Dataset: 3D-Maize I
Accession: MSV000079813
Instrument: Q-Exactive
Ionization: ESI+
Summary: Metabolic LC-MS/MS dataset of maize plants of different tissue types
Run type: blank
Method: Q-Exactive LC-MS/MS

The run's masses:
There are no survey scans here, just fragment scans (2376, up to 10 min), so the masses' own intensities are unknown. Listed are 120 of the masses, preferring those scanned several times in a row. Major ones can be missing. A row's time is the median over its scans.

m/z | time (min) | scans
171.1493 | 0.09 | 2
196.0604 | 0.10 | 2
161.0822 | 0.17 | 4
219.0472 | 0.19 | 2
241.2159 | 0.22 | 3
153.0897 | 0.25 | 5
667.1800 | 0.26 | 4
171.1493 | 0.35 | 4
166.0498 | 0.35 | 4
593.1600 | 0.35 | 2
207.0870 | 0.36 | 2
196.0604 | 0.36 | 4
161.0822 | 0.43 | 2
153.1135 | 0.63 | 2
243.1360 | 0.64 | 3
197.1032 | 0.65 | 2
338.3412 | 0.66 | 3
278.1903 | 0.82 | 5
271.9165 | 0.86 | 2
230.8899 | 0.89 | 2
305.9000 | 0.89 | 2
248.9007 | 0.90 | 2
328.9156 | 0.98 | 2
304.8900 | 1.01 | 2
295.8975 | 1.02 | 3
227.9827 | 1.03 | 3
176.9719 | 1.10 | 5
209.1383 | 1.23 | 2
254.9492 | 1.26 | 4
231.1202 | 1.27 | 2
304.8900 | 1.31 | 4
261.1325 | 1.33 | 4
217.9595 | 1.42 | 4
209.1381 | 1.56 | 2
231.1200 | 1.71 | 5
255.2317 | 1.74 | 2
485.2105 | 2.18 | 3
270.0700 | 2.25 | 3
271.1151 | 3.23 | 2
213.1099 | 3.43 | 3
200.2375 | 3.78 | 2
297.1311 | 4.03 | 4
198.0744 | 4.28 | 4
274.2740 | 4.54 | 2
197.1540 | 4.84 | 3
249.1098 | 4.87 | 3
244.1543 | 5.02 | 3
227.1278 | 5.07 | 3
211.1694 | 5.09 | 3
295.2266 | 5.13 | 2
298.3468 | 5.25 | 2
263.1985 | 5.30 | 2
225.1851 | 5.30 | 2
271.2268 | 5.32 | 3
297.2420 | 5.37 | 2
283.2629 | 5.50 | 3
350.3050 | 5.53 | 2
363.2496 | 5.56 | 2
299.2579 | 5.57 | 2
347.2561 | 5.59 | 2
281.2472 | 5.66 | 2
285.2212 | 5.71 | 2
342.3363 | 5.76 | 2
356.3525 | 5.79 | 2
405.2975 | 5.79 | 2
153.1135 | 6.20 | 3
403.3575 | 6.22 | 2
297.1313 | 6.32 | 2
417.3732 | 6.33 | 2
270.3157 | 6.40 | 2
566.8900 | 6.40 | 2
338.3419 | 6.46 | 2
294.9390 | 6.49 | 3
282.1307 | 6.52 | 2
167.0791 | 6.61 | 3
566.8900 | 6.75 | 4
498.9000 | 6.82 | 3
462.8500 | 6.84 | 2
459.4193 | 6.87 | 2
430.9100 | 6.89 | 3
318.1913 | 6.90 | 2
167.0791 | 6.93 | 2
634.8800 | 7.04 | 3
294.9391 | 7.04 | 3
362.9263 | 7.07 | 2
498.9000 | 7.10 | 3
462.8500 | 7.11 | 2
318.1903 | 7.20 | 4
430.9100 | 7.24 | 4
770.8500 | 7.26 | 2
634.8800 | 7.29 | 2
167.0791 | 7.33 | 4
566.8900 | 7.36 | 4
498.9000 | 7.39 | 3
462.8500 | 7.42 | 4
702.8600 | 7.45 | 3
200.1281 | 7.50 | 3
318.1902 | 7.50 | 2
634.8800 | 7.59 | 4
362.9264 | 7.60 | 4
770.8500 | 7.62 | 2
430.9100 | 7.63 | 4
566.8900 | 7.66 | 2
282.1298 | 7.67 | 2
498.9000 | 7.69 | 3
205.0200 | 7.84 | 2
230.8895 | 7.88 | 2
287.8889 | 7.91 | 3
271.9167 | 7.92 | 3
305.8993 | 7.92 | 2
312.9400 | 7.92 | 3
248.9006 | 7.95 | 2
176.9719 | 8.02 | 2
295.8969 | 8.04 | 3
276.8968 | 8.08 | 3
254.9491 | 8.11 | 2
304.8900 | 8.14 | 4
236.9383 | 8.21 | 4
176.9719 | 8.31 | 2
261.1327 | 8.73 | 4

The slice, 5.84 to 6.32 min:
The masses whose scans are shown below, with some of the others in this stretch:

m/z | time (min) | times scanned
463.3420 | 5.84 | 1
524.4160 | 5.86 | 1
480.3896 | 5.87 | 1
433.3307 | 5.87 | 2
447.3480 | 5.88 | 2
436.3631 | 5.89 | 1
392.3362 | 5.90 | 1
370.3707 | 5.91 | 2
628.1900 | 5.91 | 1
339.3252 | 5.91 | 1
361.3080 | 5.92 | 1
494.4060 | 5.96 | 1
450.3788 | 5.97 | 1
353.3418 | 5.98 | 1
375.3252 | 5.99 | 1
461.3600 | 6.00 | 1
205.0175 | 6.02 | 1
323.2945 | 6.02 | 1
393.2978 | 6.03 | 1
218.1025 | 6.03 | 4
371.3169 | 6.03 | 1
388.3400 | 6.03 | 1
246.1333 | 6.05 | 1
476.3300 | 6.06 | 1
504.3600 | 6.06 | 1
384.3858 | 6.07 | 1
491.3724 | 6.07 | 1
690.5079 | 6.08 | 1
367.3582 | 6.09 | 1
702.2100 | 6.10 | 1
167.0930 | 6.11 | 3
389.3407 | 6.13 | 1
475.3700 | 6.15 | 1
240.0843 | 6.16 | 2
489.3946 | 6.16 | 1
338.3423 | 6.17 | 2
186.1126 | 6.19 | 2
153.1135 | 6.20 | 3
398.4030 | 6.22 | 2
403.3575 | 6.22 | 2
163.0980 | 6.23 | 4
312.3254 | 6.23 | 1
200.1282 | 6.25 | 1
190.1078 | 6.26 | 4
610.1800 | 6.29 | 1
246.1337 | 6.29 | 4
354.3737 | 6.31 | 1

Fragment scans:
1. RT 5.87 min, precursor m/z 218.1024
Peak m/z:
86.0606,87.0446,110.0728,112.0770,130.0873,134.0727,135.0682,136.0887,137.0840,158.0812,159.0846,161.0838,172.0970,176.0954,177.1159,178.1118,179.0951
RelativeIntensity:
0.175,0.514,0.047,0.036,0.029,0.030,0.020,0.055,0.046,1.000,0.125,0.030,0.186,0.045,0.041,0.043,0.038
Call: Ion C9H16NO5+, likely [M+H]+ of C9H15NO5; structure open. Estimated probability 0.98.

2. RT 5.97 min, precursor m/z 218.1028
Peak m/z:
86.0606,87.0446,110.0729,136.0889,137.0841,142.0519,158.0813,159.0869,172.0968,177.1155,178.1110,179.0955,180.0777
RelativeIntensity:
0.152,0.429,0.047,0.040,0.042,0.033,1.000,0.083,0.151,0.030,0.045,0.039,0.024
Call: Ion C9H16NO5+, likely [M+H]+ of C9H15NO5; structure open. Estimated probability 0.98.

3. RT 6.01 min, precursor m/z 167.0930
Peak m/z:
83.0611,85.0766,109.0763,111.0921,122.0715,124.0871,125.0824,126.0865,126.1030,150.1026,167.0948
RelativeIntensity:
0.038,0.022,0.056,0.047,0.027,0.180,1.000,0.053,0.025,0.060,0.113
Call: Ion C7H11N4O+, likely [M+H]+ of C7H10N4O; structure open. Estimated probability 0.95.
Structure candidates for C7H10N4O [M+H]+, most likely first:
0.06 CC(=O)Nc1nc(C)nc(C)n1 (in silico)
0.05 CC(=O)Nc1nnc(C)c(C)n1 (in silico)
0.04 N-[6-(methylamino)pyrimidin-4-yl]acetamide, CNc1cc(NC(C)=O)ncn1
0.85 not listed

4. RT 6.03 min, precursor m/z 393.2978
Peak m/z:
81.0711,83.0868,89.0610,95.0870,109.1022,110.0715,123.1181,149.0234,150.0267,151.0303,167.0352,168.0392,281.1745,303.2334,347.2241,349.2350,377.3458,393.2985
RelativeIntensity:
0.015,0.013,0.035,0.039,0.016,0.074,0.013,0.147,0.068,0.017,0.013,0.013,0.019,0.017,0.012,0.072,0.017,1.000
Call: Composition C22H42NaO4+; not identified further. This ion alone may not settle the call.

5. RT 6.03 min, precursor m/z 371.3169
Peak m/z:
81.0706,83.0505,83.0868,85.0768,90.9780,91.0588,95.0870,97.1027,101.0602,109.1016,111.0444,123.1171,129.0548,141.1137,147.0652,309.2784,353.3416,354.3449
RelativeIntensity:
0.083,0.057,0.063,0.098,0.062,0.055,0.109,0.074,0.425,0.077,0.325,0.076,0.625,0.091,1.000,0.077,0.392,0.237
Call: Composition C22H43O4+; not identified further. Estimated probability 0.95.

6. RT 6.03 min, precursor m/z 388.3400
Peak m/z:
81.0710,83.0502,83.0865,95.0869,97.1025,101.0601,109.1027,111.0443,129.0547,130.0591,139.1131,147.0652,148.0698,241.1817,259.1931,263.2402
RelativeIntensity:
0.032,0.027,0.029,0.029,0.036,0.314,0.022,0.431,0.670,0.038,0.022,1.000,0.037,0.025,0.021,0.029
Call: [M+NH4]+ of C22H42O4: Di(2-ethylhexyl) adipate, CCCCC(CC)COC(=O)CCCCC(=O)OCC(CC)CCCC. Estimated probability 0.90. Class: Fatty Acyls.
Structure candidates for C22H42O4 [M+NH4]+, most likely first:
0.90 Di(2-ethylhexyl) adipate, CCCCC(CC)COC(=O)CCCCC(=O)OCC(CC)CCCC
0.10 not listed

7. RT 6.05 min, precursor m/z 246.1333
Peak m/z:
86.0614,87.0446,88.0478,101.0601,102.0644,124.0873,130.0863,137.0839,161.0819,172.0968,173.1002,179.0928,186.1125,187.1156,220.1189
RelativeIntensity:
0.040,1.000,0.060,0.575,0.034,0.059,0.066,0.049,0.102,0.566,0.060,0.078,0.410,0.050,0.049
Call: Ion C11H20NO5+, likely [M+H]+ of C11H19NO5; structure open. Estimated probability 0.91.
Structure candidates for C11H19NO5 [M+H]+, most likely first:
0.14 CCC(=O)OCCN(CCOC(C)=O)C(C)=O (in silico)
0.05 CCC(=O)N(CCOC(C)=O)CCOC(C)=O (in silico)
0.81 not listed

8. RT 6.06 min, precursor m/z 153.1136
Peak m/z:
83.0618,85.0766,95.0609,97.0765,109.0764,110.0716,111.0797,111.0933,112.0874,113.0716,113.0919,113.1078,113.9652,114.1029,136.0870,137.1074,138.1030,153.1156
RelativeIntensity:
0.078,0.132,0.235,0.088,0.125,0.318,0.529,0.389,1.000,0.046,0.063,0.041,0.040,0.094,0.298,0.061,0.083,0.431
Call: Composition C7H13N4+; not identified further. Estimated probability 1.00.

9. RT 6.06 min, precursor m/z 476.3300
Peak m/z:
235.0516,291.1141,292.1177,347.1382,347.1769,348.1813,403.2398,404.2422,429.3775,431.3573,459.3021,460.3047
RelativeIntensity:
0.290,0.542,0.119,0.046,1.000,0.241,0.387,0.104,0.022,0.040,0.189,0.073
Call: Tentative composition C28H47NO3P+. A better scan would help confirm this.

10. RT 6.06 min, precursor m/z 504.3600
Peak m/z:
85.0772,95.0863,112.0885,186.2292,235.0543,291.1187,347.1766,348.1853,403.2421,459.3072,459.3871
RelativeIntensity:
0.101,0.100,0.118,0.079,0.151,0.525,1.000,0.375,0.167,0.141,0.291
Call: Tentative composition C32H46N3O2+. A better scan would help confirm this. Estimated probability 0.78.

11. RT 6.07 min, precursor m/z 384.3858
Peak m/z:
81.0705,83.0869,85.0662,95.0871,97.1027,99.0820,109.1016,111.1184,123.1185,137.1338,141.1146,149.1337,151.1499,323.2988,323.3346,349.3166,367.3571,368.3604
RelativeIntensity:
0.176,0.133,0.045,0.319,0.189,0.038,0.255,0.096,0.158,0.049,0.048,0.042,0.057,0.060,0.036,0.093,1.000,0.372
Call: Low-mass fragments fit 109.1016 C8H13+, 81.0705 C6H9+. No formula scored well. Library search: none.

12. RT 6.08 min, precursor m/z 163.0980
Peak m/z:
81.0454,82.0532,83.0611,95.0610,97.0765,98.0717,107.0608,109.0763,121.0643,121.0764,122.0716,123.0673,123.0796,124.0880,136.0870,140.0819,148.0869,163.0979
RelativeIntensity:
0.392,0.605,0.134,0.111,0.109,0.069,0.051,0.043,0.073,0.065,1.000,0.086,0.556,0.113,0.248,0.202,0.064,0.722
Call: Composition C8H11N4+; not identified further. Estimated probability 1.00.

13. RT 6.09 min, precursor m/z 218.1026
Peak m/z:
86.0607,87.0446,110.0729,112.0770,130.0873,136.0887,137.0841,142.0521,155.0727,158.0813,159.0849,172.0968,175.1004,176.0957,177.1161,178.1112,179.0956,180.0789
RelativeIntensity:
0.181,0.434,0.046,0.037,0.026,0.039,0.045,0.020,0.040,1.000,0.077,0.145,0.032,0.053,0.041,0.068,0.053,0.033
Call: Ion C9H16NO5+, likely [M+H]+ of C9H15NO5; structure open. Estimated probability 0.98. Class: Carboxylic acids and derivatives.

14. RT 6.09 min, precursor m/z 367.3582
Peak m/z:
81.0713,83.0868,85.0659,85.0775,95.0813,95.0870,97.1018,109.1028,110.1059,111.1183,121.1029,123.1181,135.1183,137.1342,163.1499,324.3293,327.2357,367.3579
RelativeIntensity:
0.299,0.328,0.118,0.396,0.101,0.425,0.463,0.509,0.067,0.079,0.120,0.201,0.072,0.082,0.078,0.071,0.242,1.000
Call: Composition C24H47O2+; not identified further. A better scan would help confirm this.

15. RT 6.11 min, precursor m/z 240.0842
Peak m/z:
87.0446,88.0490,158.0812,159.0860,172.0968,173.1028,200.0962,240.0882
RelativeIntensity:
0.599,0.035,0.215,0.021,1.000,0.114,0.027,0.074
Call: Ion C9H15NNaO5+, likely [M+Na]+ of C9H15NO5; structure open. Estimated probability 0.92. Class: Carboxylic acids and derivatives. This ion alone may not settle the call.

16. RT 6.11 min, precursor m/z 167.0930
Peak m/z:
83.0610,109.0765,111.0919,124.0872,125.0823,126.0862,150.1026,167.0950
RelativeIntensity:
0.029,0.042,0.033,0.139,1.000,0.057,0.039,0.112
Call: Ion C7H11N4O+, likely [M+H]+ of C7H10N4O; structure open. Estimated probability 0.95.
Structure candidates for C7H10N4O [M+H]+, most likely first:
0.06 CC(=O)Nc1nc(C)nc(C)n1 (in silico)
0.05 CC(=O)Nc1nnc(C)c(C)n1 (in silico)
0.04 N-[6-(methylamino)pyrimidin-4-yl]acetamide, CNc1cc(NC(C)=O)ncn1
0.85 not listed

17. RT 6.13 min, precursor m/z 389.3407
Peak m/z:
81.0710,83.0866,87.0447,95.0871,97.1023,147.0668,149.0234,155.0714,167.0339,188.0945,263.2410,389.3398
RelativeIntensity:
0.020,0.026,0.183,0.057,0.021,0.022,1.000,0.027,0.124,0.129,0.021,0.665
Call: Tentative composition C24H46NaO2+. This ion alone may not settle the call. Some main peaks are unassigned, so the spectrum may be mixed.

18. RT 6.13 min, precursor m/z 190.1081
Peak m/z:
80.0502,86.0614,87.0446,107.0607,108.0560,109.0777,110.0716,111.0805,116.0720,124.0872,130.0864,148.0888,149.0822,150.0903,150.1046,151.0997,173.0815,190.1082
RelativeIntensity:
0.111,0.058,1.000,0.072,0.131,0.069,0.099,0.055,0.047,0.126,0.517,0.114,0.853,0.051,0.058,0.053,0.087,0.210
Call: Composition C8H16NO4+; not identified further. Estimated probability 0.91.

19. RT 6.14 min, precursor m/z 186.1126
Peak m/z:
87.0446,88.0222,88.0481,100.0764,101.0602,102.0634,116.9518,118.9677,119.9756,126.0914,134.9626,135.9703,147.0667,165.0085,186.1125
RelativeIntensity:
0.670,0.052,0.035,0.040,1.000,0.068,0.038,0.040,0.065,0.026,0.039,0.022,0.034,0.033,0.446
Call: Composition C9H16NO3+; not identified further. Estimated probability 0.99.

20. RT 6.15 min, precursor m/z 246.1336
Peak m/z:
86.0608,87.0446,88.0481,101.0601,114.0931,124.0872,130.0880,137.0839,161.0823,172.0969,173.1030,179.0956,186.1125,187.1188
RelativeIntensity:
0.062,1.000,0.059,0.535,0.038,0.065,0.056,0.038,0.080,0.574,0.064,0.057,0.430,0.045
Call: Ion C11H20NO5+, likely [M+H]+ of C11H19NO5; structure open. Estimated probability 0.91. Class: Carboxylic acids and derivatives.
Structure candidates for C11H19NO5 [M+H]+, most likely first:
0.14 CCC(=O)OCCN(CCOC(C)=O)C(C)=O (in silico)
0.05 CCC(=O)N(CCOC(C)=O)CCOC(C)=O (in silico)
0.81 not listed

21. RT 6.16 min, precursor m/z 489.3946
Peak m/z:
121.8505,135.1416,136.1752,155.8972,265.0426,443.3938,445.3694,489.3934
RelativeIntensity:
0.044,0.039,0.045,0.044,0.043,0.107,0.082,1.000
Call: Tentative composition C31H53O4+. This ion alone may not settle the call.

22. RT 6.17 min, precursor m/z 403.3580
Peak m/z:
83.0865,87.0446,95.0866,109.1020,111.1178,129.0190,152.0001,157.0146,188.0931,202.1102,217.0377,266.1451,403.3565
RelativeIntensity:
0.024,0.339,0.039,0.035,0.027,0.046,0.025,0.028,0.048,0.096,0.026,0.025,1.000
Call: Low-mass fragments fit 111.1178 C8H15+, 109.1020 C8H13+, 95.0866 C7H11+, 87.0446 C4H7O2+. Ranked ion formulas (unconfirmed): C27H47O2+, score 0.68. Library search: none.

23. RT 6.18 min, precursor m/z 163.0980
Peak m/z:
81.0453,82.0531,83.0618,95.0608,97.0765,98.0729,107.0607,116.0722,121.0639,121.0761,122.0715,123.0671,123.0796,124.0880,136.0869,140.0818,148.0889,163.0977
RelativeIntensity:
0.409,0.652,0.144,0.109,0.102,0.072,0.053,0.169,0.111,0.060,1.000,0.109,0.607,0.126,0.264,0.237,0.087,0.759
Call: Composition C8H11N4+; not identified further. Estimated probability 1.00.

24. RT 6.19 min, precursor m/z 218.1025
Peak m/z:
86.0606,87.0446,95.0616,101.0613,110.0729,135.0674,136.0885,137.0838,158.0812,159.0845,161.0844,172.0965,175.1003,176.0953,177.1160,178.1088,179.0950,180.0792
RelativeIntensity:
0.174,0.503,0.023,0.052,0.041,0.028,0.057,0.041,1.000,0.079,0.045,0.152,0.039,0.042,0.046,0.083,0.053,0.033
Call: Ion C9H16NO5+, likely [M+H]+ of C9H15NO5; structure open. Estimated probability 0.98. Class: Carboxylic acids and derivatives.

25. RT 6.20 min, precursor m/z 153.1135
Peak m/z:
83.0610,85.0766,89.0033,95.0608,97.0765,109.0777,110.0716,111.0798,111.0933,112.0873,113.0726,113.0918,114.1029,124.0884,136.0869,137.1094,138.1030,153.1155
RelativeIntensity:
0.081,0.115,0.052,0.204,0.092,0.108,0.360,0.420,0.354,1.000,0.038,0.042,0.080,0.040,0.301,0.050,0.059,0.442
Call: Composition C7H13N4+; not identified further. Estimated probability 1.00.

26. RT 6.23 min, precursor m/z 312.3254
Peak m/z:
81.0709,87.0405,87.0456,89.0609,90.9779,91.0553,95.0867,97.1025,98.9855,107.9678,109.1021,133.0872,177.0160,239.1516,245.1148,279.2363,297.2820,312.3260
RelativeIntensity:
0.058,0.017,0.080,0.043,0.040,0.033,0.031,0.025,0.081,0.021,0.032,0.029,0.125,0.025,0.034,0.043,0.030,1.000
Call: Tentative composition C20H42NO+. This spectrum alone may not be enough to confirm it.

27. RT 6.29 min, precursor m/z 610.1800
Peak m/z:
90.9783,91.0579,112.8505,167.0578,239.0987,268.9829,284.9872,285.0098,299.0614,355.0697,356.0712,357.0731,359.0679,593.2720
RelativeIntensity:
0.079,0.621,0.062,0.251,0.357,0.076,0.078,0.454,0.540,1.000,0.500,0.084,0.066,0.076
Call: Likely siloxane background ion. Estimated probability 0.95.

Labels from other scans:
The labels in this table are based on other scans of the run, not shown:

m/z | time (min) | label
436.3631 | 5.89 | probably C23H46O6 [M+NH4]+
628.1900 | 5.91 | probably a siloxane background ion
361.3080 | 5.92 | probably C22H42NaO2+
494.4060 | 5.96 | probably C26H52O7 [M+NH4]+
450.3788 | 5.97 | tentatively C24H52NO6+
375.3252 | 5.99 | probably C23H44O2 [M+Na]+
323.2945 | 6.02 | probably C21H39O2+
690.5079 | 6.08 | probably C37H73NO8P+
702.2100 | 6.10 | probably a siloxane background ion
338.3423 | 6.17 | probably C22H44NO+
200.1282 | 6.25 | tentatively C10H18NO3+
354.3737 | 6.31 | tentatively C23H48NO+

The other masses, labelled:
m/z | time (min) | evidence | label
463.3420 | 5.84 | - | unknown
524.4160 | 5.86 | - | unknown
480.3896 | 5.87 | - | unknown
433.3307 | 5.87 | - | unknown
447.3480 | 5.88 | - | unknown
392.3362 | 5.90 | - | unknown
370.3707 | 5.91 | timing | probably [M+NH4]+ of the molecule that gives 375.3252 (C23H44O2)
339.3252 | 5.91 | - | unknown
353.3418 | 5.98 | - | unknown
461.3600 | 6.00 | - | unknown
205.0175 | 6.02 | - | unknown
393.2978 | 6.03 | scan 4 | probably C22H42NaO4+
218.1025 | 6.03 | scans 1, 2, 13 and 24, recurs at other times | probably C9H15NO5 [M+H]+ (perhaps background, or a peak's tail)
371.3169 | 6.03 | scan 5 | C22H43O4+
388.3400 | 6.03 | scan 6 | Di(2-ethylhexyl) adipate, C22H42O4 [M+NH4]+, usually a lab contaminant
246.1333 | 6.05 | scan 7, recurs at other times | probably C11H19NO5 [M+H]+ (perhaps background, or a peak's tail)
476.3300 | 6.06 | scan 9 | tentatively C28H47NO3P+
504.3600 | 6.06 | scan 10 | tentatively C32H46N3O2+
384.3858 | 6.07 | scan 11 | unknown
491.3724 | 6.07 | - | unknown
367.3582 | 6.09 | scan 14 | probably C24H47O2+
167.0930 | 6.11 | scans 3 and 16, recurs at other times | probably C7H10N4O [M+H]+ (perhaps background, or a peak's tail)
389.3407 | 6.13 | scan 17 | tentatively C24H46NaO2+ (the spectrum may be mixed)
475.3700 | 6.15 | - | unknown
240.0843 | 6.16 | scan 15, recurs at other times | probably C9H15NO5 [M+Na]+ (perhaps background, or a peak's tail)
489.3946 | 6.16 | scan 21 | tentatively C31H53O4+
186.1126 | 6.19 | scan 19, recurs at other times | C9H16NO3+ (perhaps background, or a peak's tail)
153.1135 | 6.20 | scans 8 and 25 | C7H13N4+
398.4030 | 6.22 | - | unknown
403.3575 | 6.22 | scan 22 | unknown
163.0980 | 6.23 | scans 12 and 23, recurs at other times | C8H11N4+ (perhaps background, or a peak's tail)
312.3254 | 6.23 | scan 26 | tentatively C20H42NO+
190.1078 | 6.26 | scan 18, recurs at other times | C8H16NO4+ (perhaps background, or a peak's tail)
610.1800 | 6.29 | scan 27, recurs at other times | probably a siloxane background ion (perhaps background, or a peak's tail)
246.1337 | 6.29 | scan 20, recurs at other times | probably C11H19NO5 [M+H]+ (perhaps background, or a peak's tail)

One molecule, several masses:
- At 5.99 min, 2 masses probably come from one molecule, C23H44O2: 375.3252 [M+Na]+ and 370.3707 [M+NH4]+.